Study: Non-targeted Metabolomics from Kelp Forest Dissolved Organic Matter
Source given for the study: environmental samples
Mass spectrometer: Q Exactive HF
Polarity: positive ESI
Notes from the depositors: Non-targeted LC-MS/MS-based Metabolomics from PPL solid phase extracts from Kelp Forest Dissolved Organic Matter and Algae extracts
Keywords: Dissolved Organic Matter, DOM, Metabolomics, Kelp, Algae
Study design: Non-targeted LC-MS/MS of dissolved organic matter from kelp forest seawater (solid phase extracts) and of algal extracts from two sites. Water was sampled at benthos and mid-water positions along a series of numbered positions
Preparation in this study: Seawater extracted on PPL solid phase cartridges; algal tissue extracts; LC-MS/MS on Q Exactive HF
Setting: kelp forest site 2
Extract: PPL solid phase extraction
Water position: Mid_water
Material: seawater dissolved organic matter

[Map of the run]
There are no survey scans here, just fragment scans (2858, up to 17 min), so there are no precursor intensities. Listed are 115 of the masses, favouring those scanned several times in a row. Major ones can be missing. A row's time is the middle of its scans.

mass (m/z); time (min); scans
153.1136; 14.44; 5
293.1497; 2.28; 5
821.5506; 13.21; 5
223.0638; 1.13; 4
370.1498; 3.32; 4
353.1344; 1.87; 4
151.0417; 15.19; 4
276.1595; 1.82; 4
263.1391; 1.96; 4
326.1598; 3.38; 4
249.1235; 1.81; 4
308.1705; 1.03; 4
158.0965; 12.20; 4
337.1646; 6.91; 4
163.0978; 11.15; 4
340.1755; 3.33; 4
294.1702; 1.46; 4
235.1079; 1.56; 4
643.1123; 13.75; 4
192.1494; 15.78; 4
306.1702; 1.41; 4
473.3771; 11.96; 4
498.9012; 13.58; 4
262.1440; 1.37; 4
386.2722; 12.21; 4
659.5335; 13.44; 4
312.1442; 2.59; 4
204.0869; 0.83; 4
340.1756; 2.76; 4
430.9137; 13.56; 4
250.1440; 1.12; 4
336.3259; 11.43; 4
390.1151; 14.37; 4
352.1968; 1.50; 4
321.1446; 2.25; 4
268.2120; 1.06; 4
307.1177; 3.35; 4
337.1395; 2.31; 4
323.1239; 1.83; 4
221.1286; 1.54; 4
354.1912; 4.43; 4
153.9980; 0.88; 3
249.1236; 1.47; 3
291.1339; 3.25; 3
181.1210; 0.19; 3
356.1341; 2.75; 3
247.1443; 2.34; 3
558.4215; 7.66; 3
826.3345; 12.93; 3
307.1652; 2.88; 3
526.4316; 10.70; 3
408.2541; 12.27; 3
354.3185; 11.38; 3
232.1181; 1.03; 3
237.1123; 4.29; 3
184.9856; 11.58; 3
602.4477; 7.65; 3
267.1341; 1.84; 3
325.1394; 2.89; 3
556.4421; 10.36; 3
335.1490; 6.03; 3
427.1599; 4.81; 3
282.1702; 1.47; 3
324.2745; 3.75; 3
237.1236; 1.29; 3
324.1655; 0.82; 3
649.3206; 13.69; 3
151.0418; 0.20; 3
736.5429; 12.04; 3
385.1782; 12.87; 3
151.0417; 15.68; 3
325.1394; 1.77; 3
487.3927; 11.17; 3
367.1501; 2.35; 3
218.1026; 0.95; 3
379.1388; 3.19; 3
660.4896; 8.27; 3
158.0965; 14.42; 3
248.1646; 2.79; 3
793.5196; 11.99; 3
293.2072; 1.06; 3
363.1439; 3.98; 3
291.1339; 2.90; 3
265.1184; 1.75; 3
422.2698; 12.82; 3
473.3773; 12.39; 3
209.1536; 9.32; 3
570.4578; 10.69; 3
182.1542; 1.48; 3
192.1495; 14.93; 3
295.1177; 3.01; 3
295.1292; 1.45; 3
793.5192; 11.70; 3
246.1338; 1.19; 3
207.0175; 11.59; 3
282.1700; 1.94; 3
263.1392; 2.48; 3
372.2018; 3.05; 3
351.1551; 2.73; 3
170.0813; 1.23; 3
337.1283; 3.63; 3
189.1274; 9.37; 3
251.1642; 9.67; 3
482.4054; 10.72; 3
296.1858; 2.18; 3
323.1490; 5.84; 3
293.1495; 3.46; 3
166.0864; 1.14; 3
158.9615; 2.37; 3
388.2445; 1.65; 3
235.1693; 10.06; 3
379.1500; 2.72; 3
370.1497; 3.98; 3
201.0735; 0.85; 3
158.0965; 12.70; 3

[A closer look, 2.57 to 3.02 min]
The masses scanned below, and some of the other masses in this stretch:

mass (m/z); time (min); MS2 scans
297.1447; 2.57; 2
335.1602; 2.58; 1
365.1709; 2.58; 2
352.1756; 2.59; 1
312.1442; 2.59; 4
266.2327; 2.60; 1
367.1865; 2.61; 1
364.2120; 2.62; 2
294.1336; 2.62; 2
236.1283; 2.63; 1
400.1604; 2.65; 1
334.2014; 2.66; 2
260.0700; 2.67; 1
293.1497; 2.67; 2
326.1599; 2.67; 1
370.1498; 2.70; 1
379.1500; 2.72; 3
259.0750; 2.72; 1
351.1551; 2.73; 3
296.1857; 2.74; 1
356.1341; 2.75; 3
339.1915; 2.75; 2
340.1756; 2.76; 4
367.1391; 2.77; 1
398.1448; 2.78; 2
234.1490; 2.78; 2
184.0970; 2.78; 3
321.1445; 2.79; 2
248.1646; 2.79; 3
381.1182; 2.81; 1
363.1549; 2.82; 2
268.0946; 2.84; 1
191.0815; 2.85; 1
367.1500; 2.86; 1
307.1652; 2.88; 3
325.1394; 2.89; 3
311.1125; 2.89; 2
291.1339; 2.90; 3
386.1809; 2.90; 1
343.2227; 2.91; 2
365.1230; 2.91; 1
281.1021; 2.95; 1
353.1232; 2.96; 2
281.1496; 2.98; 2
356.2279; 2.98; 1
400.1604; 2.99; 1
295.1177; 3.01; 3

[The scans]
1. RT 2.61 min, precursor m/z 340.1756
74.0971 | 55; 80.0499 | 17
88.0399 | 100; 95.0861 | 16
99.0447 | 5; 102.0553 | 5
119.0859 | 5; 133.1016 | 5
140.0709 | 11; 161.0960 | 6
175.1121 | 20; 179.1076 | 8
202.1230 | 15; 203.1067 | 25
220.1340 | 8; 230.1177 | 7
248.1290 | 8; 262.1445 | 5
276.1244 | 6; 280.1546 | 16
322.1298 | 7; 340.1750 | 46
Composition C17H26NO6+; not identified further. Confidence 0.99.
Peaks:
m/z 74.0971 C4H12N+
m/z 80.0499 C5H6N+
m/z 88.0399 C3H6NO2+
m/z 95.0861 C7H11+
m/z 99.0447 C5H7O2+
m/z 102.0553 C4H8NO2+
m/z 119.0859 C9H11+
m/z 133.1016 C10H13+
m/z 140.0709 C7H10NO2+
m/z 161.0960 C11H13O+
m/z 175.1121 C12H15O+
m/z 179.1076 C11H15O2+
m/z 202.1230 C13H16NO+
m/z 203.1067 C13H15O2+
m/z 220.1340 C13H18NO2+
m/z 230.1177 C14H16NO2+
m/z 248.1290 C14H18NO3+ (loss of C3H8O3)
m/z 262.1445 C15H20NO3+ (loss of C2H6O3)
m/z 276.1244 C15H18NO4+
m/z 280.1546 C15H22NO4+ (loss of C2H4O2)
m/z 340.1750 precursor

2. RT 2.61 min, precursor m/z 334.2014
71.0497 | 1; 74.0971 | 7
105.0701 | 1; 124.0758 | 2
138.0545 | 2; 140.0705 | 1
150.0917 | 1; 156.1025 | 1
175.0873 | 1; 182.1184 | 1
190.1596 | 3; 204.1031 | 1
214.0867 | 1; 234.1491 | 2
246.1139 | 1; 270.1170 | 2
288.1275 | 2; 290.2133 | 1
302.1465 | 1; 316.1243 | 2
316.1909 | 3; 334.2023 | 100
Composition C19H28NO4+; not identified further. Confidence 0.98.
Peaks:
m/z 71.0497 C4H7O+
m/z 74.0971 C4H12N+
m/z 105.0701 C8H9+
m/z 124.0758 C7H10NO+
m/z 138.0545 C7H8NO2+
m/z 140.0705 C7H10NO2+
m/z 150.0917 C9H12NO+
m/z 156.1025 C8H14NO2+
m/z 182.1184 C10H16NO2+
m/z 190.1596 C13H20N+
m/z 204.1031 C12H14NO2+
m/z 234.1491 C14H20NO2+
m/z 246.1139 C14H16NO3+ (loss of C5H12O)
m/z 316.1909 C19H26NO3+ (loss of H2O)
m/z 334.2023 precursor

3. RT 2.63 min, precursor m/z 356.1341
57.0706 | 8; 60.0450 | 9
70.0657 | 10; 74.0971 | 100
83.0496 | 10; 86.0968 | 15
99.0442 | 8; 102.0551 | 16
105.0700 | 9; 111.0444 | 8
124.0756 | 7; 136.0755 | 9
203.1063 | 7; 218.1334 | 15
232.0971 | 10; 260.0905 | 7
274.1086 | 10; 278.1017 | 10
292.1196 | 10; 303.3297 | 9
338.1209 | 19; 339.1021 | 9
C16H22NO8+; most likely C16H21NO8 as [M+H]+. No structure assigned. Confidence 0.91.
Peaks:
m/z 57.0706 C4H9+
m/z 60.0450 C2H6NO+
m/z 70.0657 C4H8N+
m/z 74.0971 C4H12N+
m/z 83.0496 C5H7O+
m/z 86.0968 C5H12N+
m/z 99.0442 C5H7O2+
m/z 102.0551 C4H8NO2+
m/z 105.0700 C8H9+
m/z 111.0444 C6H7O2+
m/z 124.0756 C7H10NO+
m/z 136.0755 C8H10NO+
m/z 203.1063 C13H15O2+
m/z 232.0971 C13H14NO3+
m/z 274.1086 C15H16NO4+
m/z 292.1196 C15H18NO5+ (loss of CH2O2 + H2O)

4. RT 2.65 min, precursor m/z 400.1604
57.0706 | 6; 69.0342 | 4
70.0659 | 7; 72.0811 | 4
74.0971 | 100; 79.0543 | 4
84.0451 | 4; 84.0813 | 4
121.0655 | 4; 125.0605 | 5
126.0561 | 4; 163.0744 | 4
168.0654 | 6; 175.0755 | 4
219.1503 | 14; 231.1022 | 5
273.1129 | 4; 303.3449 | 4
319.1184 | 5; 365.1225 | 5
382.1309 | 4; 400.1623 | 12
Tentative composition C18H26NO9+. Confidence 0.73.
Peaks:
m/z 57.0706 C4H9+
m/z 70.0659 C4H8N+
m/z 74.0971 C4H12N+
m/z 84.0451 C4H6NO+
m/z 125.0605 C7H9O2+
m/z 126.0561 C6H8NO2+
m/z 168.0654 C8H10NO3+
m/z 231.1022 C14H15O3+
m/z 273.1129 C16H17O4+
m/z 319.1184 C17H19O6+
m/z 400.1623 precursor

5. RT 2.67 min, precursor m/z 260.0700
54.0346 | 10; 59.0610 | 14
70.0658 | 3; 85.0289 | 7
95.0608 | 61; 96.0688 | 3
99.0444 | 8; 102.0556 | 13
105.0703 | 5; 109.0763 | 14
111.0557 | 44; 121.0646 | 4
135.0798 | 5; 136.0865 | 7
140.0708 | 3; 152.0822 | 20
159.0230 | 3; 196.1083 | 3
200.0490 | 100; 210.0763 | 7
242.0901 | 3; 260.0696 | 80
C9H14N3O4S+; most likely C9H13N3O4S as [M+H]+. No structure assigned. Confidence 0.94. Class: Carboxylic acids and derivatives.
Peaks:
m/z 54.0346 C3H4N+
m/z 59.0610 C2H7N2+
m/z 85.0289 C4H5O2+
m/z 95.0608 C5H7N2+
m/z 99.0444 C5H7O2+
m/z 102.0556 C4H8NO2+
m/z 105.0703 C8H9+
m/z 109.0763 C6H9N2+
m/z 111.0557 C5H7N2O+
m/z 136.0865 C7H10N3+
m/z 152.0822 C7H10N3O+
m/z 200.0490 C7H10N3O2S+ (loss of C2H4O2)
m/z 260.0696 precursor

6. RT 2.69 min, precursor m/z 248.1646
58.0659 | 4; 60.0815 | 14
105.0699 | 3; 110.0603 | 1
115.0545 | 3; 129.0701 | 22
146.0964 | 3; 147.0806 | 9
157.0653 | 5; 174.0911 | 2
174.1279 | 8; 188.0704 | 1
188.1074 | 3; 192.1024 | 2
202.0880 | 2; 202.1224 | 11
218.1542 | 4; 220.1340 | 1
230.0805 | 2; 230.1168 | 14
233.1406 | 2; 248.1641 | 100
Composition C15H22NO2+; not identified further. Confidence 0.98.
Peaks:
m/z 58.0659 C3H8N+
m/z 60.0815 C3H10N+
m/z 105.0699 C8H9+
m/z 110.0603 C6H8NO+
m/z 115.0545 C9H7+
m/z 129.0701 C10H9+
m/z 146.0964 C10H12N+
m/z 147.0806 C10H11O+
m/z 174.0911 C11H12NO+ (loss of C4H10O)
m/z 174.1279 C12H16N+ (loss of C3H6O2)
m/z 188.1074 C12H14NO+ (loss of C3H8O)
m/z 192.1024 C11H14NO2+ (loss of C4H8)
m/z 202.1224 C13H16NO+ (loss of C2H6O)
m/z 218.1542 C14H20NO+ (loss of CH2O)
m/z 220.1340 C13H18NO2+ (loss of C2H4)
m/z 248.1641 precursor

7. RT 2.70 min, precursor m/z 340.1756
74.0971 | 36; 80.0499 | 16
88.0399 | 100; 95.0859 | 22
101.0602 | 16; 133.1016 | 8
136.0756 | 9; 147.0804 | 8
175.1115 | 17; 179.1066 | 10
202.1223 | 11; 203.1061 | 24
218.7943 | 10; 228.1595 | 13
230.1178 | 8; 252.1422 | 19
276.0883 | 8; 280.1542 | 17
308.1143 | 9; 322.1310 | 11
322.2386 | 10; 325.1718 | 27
Composition C17H26NO6+; not identified further. Confidence 0.99.
Peaks:
m/z 74.0971 C4H12N+
m/z 80.0499 C5H6N+
m/z 88.0399 C3H6NO2+
m/z 95.0859 C7H11+
m/z 101.0602 C5H9O2+
m/z 133.1016 C10H13+
m/z 136.0756 C8H10NO+
m/z 147.0804 C10H11O+
m/z 175.1115 C12H15O+
m/z 179.1066 C11H15O2+
m/z 228.1595 C12H22NO3+
m/z 230.1178 C14H16NO2+

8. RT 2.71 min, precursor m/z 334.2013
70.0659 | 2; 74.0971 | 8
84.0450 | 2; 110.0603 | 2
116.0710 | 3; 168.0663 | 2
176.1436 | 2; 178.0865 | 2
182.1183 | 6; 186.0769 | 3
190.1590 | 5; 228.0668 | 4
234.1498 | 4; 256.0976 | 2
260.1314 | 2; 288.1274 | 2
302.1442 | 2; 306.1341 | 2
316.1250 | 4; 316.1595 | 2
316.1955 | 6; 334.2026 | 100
Composition C19H28NO4+; not identified further. Confidence 0.98.
Peaks:
m/z 70.0659 C4H8N+
m/z 74.0971 C4H12N+
m/z 84.0450 C4H6NO+
m/z 110.0603 C6H8NO+
m/z 116.0710 C5H10NO2+
m/z 168.0663 C8H10NO3+
m/z 176.1436 C12H18N+
m/z 178.0865 C10H12NO2+
m/z 182.1183 C10H16NO2+
m/z 186.0769 C8H12NO4+
m/z 190.1590 C13H20N+
m/z 234.1498 C14H20NO2+
m/z 334.2026 precursor

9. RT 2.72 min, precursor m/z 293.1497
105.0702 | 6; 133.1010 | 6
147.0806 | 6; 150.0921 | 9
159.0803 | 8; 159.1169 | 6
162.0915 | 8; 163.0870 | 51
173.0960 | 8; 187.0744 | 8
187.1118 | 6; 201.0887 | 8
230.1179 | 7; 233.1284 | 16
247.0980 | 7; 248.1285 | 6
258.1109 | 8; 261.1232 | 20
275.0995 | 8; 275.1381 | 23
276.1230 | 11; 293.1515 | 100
Composition C15H21N2O4+; not identified further. Confidence 0.99.
Peaks:
m/z 105.0702 C8H9+
m/z 133.1010 C10H13+
m/z 147.0806 C10H11O+
m/z 150.0921 C9H12NO+
m/z 159.0803 C11H11O+
m/z 159.1169 C12H15+
m/z 162.0915 C10H12NO+
m/z 163.0870 C9H11N2O+
m/z 173.0960 C12H13O+
m/z 187.1118 C13H15O+
m/z 230.1179 C14H16NO2+ (loss of CH5NO2)
m/z 233.1284 C13H17N2O2+ (loss of C2H4O2)
m/z 247.0980 C14H15O4+ (loss of CH6N2)
m/z 248.1285 C14H18NO3+ (loss of CH3NO)
m/z 261.1232 C14H17N2O3+ (loss of CH4O)
m/z 276.1230 C15H18NO4+ (loss of NH3)
m/z 293.1515 precursor
Ranked candidates for C15H20N2O4 [M+H]+:
0.08 Bripiodionen, CC(C)C1OC(=C2C(=O)C(CC(N)=O)N=C2O)C=CC1C
0.08 Epiderstatin, CC1CC(C)C(O)=NC1=CC(=O)CC1CC(=O)N=C(O)C1
0.84 other

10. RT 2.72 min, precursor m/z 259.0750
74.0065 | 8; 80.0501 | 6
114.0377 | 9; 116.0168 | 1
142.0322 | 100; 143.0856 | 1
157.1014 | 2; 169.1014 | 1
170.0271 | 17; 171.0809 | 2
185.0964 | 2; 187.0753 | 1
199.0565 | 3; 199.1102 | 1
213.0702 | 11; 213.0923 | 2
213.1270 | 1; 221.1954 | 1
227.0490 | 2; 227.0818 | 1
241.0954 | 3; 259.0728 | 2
C10H15N2O4S+; most likely C10H14N2O4S as [M+H]+. No structure assigned. Confidence 0.88. Class: Carboxylic acids and derivatives.
Peaks:
m/z 74.0065 C2H4NS+
m/z 80.0501 C5H6N+
m/z 114.0377 C5H8NS+
m/z 142.0322 C6H8NOS+
m/z 170.0271 C7H8NO2S+ (loss of C3H7NO2)
m/z 213.0702 C9H13N2O2S+ (loss of CH2O2)
m/z 259.0728 precursor

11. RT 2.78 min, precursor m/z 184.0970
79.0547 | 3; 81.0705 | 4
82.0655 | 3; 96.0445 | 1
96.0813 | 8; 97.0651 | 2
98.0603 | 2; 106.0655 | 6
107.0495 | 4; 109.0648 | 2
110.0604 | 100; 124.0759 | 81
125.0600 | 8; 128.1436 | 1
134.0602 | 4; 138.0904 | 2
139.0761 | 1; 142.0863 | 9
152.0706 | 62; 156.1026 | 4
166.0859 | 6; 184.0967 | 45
Composition C9H14NO3+; not identified further. Confidence 1.00.
Peaks:
m/z 96.0813 C6H10N+ (loss of C3H4O3)
m/z 106.0655 C7H8N+ (loss of C2H6O3)
m/z 107.0495 C7H7O+ (loss of C2H7NO2)
m/z 110.0604 C6H8NO+ (loss of C3H6O2)
m/z 124.0759 C7H10NO+ (loss of C2H4O2)
m/z 125.0600 C7H9O2+ (loss of C2H5NO)
m/z 134.0602 C8H8NO+
m/z 142.0863 C7H12NO2+ (loss of C2H2O)
m/z 152.0706 C8H10NO2+ (loss of CH4O)
m/z 166.0859 C9H12NO2+ (loss of H2O)
m/z 184.0967 precursor

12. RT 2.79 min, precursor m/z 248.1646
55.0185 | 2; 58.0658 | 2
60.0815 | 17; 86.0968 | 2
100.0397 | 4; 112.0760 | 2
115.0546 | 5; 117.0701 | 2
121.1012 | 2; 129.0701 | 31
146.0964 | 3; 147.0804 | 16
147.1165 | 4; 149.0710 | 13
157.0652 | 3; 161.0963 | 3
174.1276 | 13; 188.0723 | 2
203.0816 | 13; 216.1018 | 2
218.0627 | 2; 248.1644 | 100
Composition C15H22NO2+; not identified further. Confidence 0.99.
Peaks:
m/z 55.0185 C3H3O+
m/z 58.0658 C3H8N+
m/z 60.0815 C3H10N+
m/z 86.0968 C5H12N+
m/z 100.0397 C4H6NO2+
m/z 112.0760 C6H10NO+
m/z 115.0546 C9H7+
m/z 117.0701 C9H9+
m/z 121.1012 C9H13+
m/z 129.0701 C10H9+
m/z 146.0964 C10H12N+
m/z 147.0804 C10H11O+
m/z 147.1165 C11H15+
m/z 161.0963 C11H13O+ (loss of C4H9NO)
m/z 174.1276 C12H16N+ (loss of C3H6O2)
m/z 248.1644 precursor

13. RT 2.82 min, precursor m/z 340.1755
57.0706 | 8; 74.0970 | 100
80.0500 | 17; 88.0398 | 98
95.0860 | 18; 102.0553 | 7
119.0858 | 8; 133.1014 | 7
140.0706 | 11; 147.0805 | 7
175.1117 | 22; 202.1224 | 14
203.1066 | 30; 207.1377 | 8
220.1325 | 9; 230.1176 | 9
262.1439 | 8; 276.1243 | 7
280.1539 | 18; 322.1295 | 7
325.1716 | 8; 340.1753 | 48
Composition C17H26NO6+; not identified further. Confidence 0.99.
Peaks:
m/z 57.0706 C4H9+
m/z 74.0970 C4H12N+
m/z 80.0500 C5H6N+
m/z 88.0398 C3H6NO2+
m/z 95.0860 C7H11+
m/z 102.0553 C4H8NO2+
m/z 119.0858 C9H11+
m/z 133.1014 C10H13+
m/z 140.0706 C7H10NO2+
m/z 147.0805 C10H11O+
m/z 175.1117 C12H15O+
m/z 202.1224 C13H16NO+
m/z 203.1066 C13H15O2+
m/z 207.1377 C13H19O2+
m/z 230.1176 C14H16NO2+
m/z 262.1439 C15H20NO3+ (loss of C2H6O3)
m/z 276.1243 C15H18NO4+
m/z 340.1753 precursor

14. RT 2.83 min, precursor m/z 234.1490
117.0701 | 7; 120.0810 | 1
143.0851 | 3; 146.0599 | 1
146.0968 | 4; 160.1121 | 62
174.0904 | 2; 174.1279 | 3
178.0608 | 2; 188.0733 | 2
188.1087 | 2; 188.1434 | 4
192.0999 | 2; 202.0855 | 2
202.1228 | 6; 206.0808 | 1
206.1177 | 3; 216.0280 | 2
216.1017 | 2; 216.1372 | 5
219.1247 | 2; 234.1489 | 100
Composition C14H20NO2+; not identified further. Confidence 1.00.
Peaks:
m/z 117.0701 C9H9+
m/z 143.0851 C11H11+ (loss of C3H9NO2)
m/z 146.0968 C10H12N+ (loss of C4H8O2)
m/z 160.1121 C11H14N+ (loss of C3H6O2)
m/z 174.1279 C12H16N+ (loss of C2H4O2)
m/z 188.1434 C13H18N+ (loss of CH2O2)
m/z 202.1228 C13H16NO+ (loss of CH4O)
m/z 206.1177 C12H16NO2+ (loss of C2H4)
m/z 234.1489 precursor

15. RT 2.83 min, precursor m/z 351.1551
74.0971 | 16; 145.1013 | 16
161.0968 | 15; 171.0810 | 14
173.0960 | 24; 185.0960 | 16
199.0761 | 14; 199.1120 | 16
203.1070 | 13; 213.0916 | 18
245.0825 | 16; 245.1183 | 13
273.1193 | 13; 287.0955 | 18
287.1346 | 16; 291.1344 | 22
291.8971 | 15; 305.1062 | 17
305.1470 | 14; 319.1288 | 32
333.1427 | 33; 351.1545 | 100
Tentative composition C17H23N2O6+. Confidence 0.75.
Peaks:
m/z 74.0971 C4H12N+
m/z 145.1013 C11H13+
m/z 161.0968 C11H13O+
m/z 171.0810 C12H11O+
m/z 173.0960 C12H13O+
m/z 185.0960 C13H13O+
m/z 199.0761 C13H11O2+
m/z 199.1120 C14H15O+
m/z 203.1070 C13H15O2+
m/z 213.0916 C14H13O2+
m/z 245.0825 C14H13O4+
m/z 245.1183 C15H17O3+
m/z 291.1344 C15H19N2O4+ (loss of C2H4O2)
m/z 351.1545 precursor

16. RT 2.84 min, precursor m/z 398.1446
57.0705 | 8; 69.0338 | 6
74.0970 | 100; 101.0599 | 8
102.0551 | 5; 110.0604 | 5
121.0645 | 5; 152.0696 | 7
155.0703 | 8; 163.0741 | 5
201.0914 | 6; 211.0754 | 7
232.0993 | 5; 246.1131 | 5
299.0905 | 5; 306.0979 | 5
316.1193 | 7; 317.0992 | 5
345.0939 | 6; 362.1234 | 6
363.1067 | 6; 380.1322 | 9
Tentative composition C18H24NO9+. Another ion of the same compound would help confirm this. Confidence 0.80.
Peaks:
m/z 57.0705 C4H9+
m/z 69.0338 C4H5O+
m/z 101.0599 C5H9O2+
m/z 121.0645 C8H9O+
m/z 155.0703 C8H11O3+
m/z 201.0914 C13H13O2+
m/z 211.0754 C14H11O2+
m/z 246.1131 C14H16NO3+
m/z 306.0979 C15H16NO6+ (loss of C3H8O3)
m/z 316.1193 C17H18NO5+

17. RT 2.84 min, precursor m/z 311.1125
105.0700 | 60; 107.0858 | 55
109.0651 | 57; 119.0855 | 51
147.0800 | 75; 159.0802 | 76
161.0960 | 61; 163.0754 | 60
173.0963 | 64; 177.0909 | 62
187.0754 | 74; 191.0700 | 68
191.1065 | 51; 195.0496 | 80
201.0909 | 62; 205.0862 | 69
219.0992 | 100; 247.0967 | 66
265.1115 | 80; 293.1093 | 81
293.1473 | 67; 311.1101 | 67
Tentative composition C15H19O7+. Confidence 0.86.
Peaks:
m/z 105.0700 C8H9+
m/z 107.0858 C8H11+
m/z 109.0651 C7H9O+
m/z 119.0855 C9H11+
m/z 147.0800 C10H11O+
m/z 159.0802 C11H11O+
m/z 161.0960 C11H13O+
m/z 163.0754 C10H11O2+
m/z 173.0963 C12H13O+
m/z 177.0909 C11H13O2+
m/z 187.0754 C12H11O2+
m/z 191.0700 C11H11O3+
m/z 191.1065 C12H15O2+
m/z 195.0496 C6H11O7+
m/z 201.0909 C13H13O2+
m/z 205.0862 C12H13O3+
m/z 247.0967 C14H15O4+ (loss of CH2O2 + H2O)
m/z 311.1101 precursor
Ranked candidates for C15H18O7 [M+H]+:
0.10 CC1CC2OC3C(=O)OC4CC13C2(O)C1(C)COC(=O)C41O
0.03 Jiadifenolide, CC1CCC23OC(=O)C4(O)OC(CC142)C1(O)C(=O)OCC13C
0.87 other

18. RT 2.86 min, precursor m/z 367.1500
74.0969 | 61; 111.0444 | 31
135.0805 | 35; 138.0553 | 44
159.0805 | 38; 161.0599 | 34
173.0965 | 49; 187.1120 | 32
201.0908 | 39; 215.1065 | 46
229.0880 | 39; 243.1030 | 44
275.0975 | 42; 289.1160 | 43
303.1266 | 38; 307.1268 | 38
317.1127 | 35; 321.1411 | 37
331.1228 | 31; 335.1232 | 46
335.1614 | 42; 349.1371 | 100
Tentative composition C17H23N2O7+. Another ion of the same compound would help confirm this. Confidence 0.54.
Peaks:
m/z 74.0969 C4H12N+
m/z 111.0444 C6H7O2+
m/z 135.0805 C9H11O+
m/z 138.0553 C7H8NO2+
m/z 159.0805 C11H11O+
m/z 161.0599 C10H9O2+
m/z 173.0965 C12H13O+
m/z 187.1120 C13H15O+
m/z 201.0908 C13H13O2+
m/z 215.1065 C14H15O2+
m/z 243.1030 C15H15O3+
m/z 289.1160 C12H19NO7+•

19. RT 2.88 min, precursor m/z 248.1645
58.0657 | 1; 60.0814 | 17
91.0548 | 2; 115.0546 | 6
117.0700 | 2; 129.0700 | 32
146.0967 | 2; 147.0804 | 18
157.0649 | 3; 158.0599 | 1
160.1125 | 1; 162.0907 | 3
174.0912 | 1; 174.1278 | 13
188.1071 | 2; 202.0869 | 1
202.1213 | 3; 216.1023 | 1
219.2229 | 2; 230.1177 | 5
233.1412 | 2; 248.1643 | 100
Composition C15H22NO2+; not identified further. Confidence 0.99.
Peaks:
m/z 58.0657 C3H8N+
m/z 60.0814 C3H10N+
m/z 91.0548 C7H7+
m/z 115.0546 C9H7+
m/z 117.0700 C9H9+
m/z 129.0700 C10H9+
m/z 146.0967 C10H12N+
m/z 147.0804 C10H11O+
m/z 160.1125 C11H14N+ (loss of C4H8O2)
m/z 174.0912 C11H12NO+ (loss of C4H10O)
m/z 174.1278 C12H16N+ (loss of C3H6O2)
m/z 188.1071 C12H14NO+ (loss of C3H8O)
m/z 248.1643 precursor

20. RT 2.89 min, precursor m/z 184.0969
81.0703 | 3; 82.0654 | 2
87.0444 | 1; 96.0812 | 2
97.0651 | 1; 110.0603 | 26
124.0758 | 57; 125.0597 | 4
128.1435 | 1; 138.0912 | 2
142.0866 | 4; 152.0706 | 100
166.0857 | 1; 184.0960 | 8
C9H14NO3+; most likely C9H13NO3 as [M+H]+. No structure assigned. Confidence 0.82.
Peaks:
m/z 110.0603 C6H8NO+ (loss of C3H6O2)
m/z 124.0758 C7H10NO+ (loss of C2H4O2)
m/z 142.0866 C7H12NO2+ (loss of C2H2O)
m/z 152.0706 C8H10NO2+ (loss of CH4O)
m/z 184.0960 precursor

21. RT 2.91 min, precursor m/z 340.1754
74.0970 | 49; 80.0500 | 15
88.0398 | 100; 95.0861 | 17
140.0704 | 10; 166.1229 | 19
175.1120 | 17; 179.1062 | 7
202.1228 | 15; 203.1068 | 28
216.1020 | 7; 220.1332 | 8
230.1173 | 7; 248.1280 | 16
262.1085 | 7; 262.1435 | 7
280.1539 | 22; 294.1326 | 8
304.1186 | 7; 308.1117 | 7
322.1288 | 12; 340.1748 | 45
Composition C17H26NO6+; not identified further. Confidence 0.99.
Peaks:
m/z 74.0970 C4H12N+
m/z 80.0500 C5H6N+
m/z 88.0398 C3H6NO2+
m/z 95.0861 C7H11+
m/z 140.0704 C7H10NO2+
m/z 166.1229 C10H16NO+
m/z 175.1120 C12H15O+
m/z 179.1062 C11H15O2+
m/z 202.1228 C13H16NO+
m/z 203.1068 C13H15O2+
m/z 220.1332 C13H18NO2+
m/z 230.1173 C14H16NO2+
m/z 248.1280 C14H18NO3+ (loss of C3H8O3)
m/z 262.1085 C14H16NO4+
m/z 340.1748 precursor

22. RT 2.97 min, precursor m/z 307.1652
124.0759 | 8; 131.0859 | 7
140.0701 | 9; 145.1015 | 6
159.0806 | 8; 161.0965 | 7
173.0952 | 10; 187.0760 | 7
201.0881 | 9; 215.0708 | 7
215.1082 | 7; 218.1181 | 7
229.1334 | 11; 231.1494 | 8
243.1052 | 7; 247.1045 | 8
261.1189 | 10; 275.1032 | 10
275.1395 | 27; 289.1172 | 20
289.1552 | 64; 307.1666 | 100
C16H23N2O4+; most likely C16H22N2O4 as [M+H]+. No structure assigned. Confidence 0.71.
Peaks:
m/z 124.0759 C7H10NO+
m/z 131.0859 C10H11+
m/z 140.0701 C7H10NO2+
m/z 145.1015 C11H13+
m/z 159.0806 C11H11O+
m/z 161.0965 C11H13O+
m/z 187.0760 C12H11O2+
m/z 201.0881 C8H13N2O4+
m/z 215.0708 C13H11O3+
m/z 215.1082 C14H15O2+ (loss of C2H8N2O2)
m/z 218.1181 C13H16NO2+ (loss of C3H7NO2)
m/z 229.1334 C14H17N2O+ (loss of C2H6O3)
m/z 231.1494 C14H19N2O+ (loss of C2H4O3)
m/z 275.1395 C15H19N2O3+ (loss of CH4O)
m/z 289.1552 C16H21N2O3+ (loss of H2O)
m/z 307.1666 precursor

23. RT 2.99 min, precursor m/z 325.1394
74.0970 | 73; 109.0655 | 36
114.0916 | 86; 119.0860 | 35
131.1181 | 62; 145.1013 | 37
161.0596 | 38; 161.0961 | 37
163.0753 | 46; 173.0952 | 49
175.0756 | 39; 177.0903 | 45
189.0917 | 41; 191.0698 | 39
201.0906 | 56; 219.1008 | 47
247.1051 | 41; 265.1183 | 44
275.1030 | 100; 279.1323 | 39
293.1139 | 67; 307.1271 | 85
Tentative composition C15H21N2O6+. A better scan would help confirm this. Confidence 0.86.
Peaks:
m/z 74.0970 C4H12N+
m/z 109.0655 C7H9O+
m/z 114.0916 C6H12NO+
m/z 119.0860 C9H11+
m/z 131.1181 C6H15N2O+
m/z 145.1013 C11H13+
m/z 161.0596 C10H9O2+
m/z 161.0961 C11H13O+
m/z 163.0753 C10H11O2+
m/z 175.0756 C11H11O2+
m/z 189.0917 C12H13O2+
m/z 265.1183 C13H17N2O4+ (loss of C2H4O2)
m/z 275.1030 C14H15N2O4+
m/z 293.1139 C14H17N2O5+ (loss of CH4O)

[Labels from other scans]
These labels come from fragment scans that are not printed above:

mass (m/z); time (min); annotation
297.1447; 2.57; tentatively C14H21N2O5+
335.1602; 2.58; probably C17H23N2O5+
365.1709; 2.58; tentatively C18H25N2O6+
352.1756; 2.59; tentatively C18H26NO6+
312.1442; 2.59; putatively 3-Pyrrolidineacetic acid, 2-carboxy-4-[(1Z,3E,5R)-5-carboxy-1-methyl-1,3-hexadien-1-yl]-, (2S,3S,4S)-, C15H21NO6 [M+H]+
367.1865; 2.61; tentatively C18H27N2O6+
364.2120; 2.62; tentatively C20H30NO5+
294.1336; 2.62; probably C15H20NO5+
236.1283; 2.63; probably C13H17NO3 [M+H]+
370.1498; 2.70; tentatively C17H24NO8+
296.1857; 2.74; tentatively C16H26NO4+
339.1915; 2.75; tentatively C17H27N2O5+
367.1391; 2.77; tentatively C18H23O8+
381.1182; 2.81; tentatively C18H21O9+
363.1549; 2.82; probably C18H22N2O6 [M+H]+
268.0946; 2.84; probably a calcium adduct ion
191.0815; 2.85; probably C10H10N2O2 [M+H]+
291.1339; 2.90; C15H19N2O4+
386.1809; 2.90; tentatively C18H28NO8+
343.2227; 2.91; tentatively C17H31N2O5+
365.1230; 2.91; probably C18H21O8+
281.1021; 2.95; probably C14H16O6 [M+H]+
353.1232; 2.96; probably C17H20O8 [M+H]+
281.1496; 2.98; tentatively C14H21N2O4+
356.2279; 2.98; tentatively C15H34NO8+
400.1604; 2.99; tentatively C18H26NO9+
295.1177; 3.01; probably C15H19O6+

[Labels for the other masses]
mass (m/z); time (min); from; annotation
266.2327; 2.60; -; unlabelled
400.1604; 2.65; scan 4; tentatively C18H26NO9+
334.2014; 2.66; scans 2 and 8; C19H28NO4+
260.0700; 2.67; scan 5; probably C9H13N3O4S [M+H]+
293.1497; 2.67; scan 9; C15H21N2O4+
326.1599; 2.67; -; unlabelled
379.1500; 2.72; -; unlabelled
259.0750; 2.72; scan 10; probably C10H14N2O4S [M+H]+
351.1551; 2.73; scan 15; tentatively C17H23N2O6+
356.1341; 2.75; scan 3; probably C16H21NO8 [M+H]+
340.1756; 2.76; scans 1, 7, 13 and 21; C17H26NO6+
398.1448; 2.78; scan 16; tentatively C18H24NO9+
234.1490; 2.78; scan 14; C14H20NO2+
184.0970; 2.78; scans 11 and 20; probably C9H13NO3 [M+H]+
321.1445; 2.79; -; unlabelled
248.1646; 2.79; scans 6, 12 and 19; C15H22NO2+
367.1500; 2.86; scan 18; tentatively C17H23N2O7+
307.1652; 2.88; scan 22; probably C16H22N2O4 [M+H]+
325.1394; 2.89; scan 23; tentatively C15H21N2O6+
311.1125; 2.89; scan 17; tentatively C15H19O7+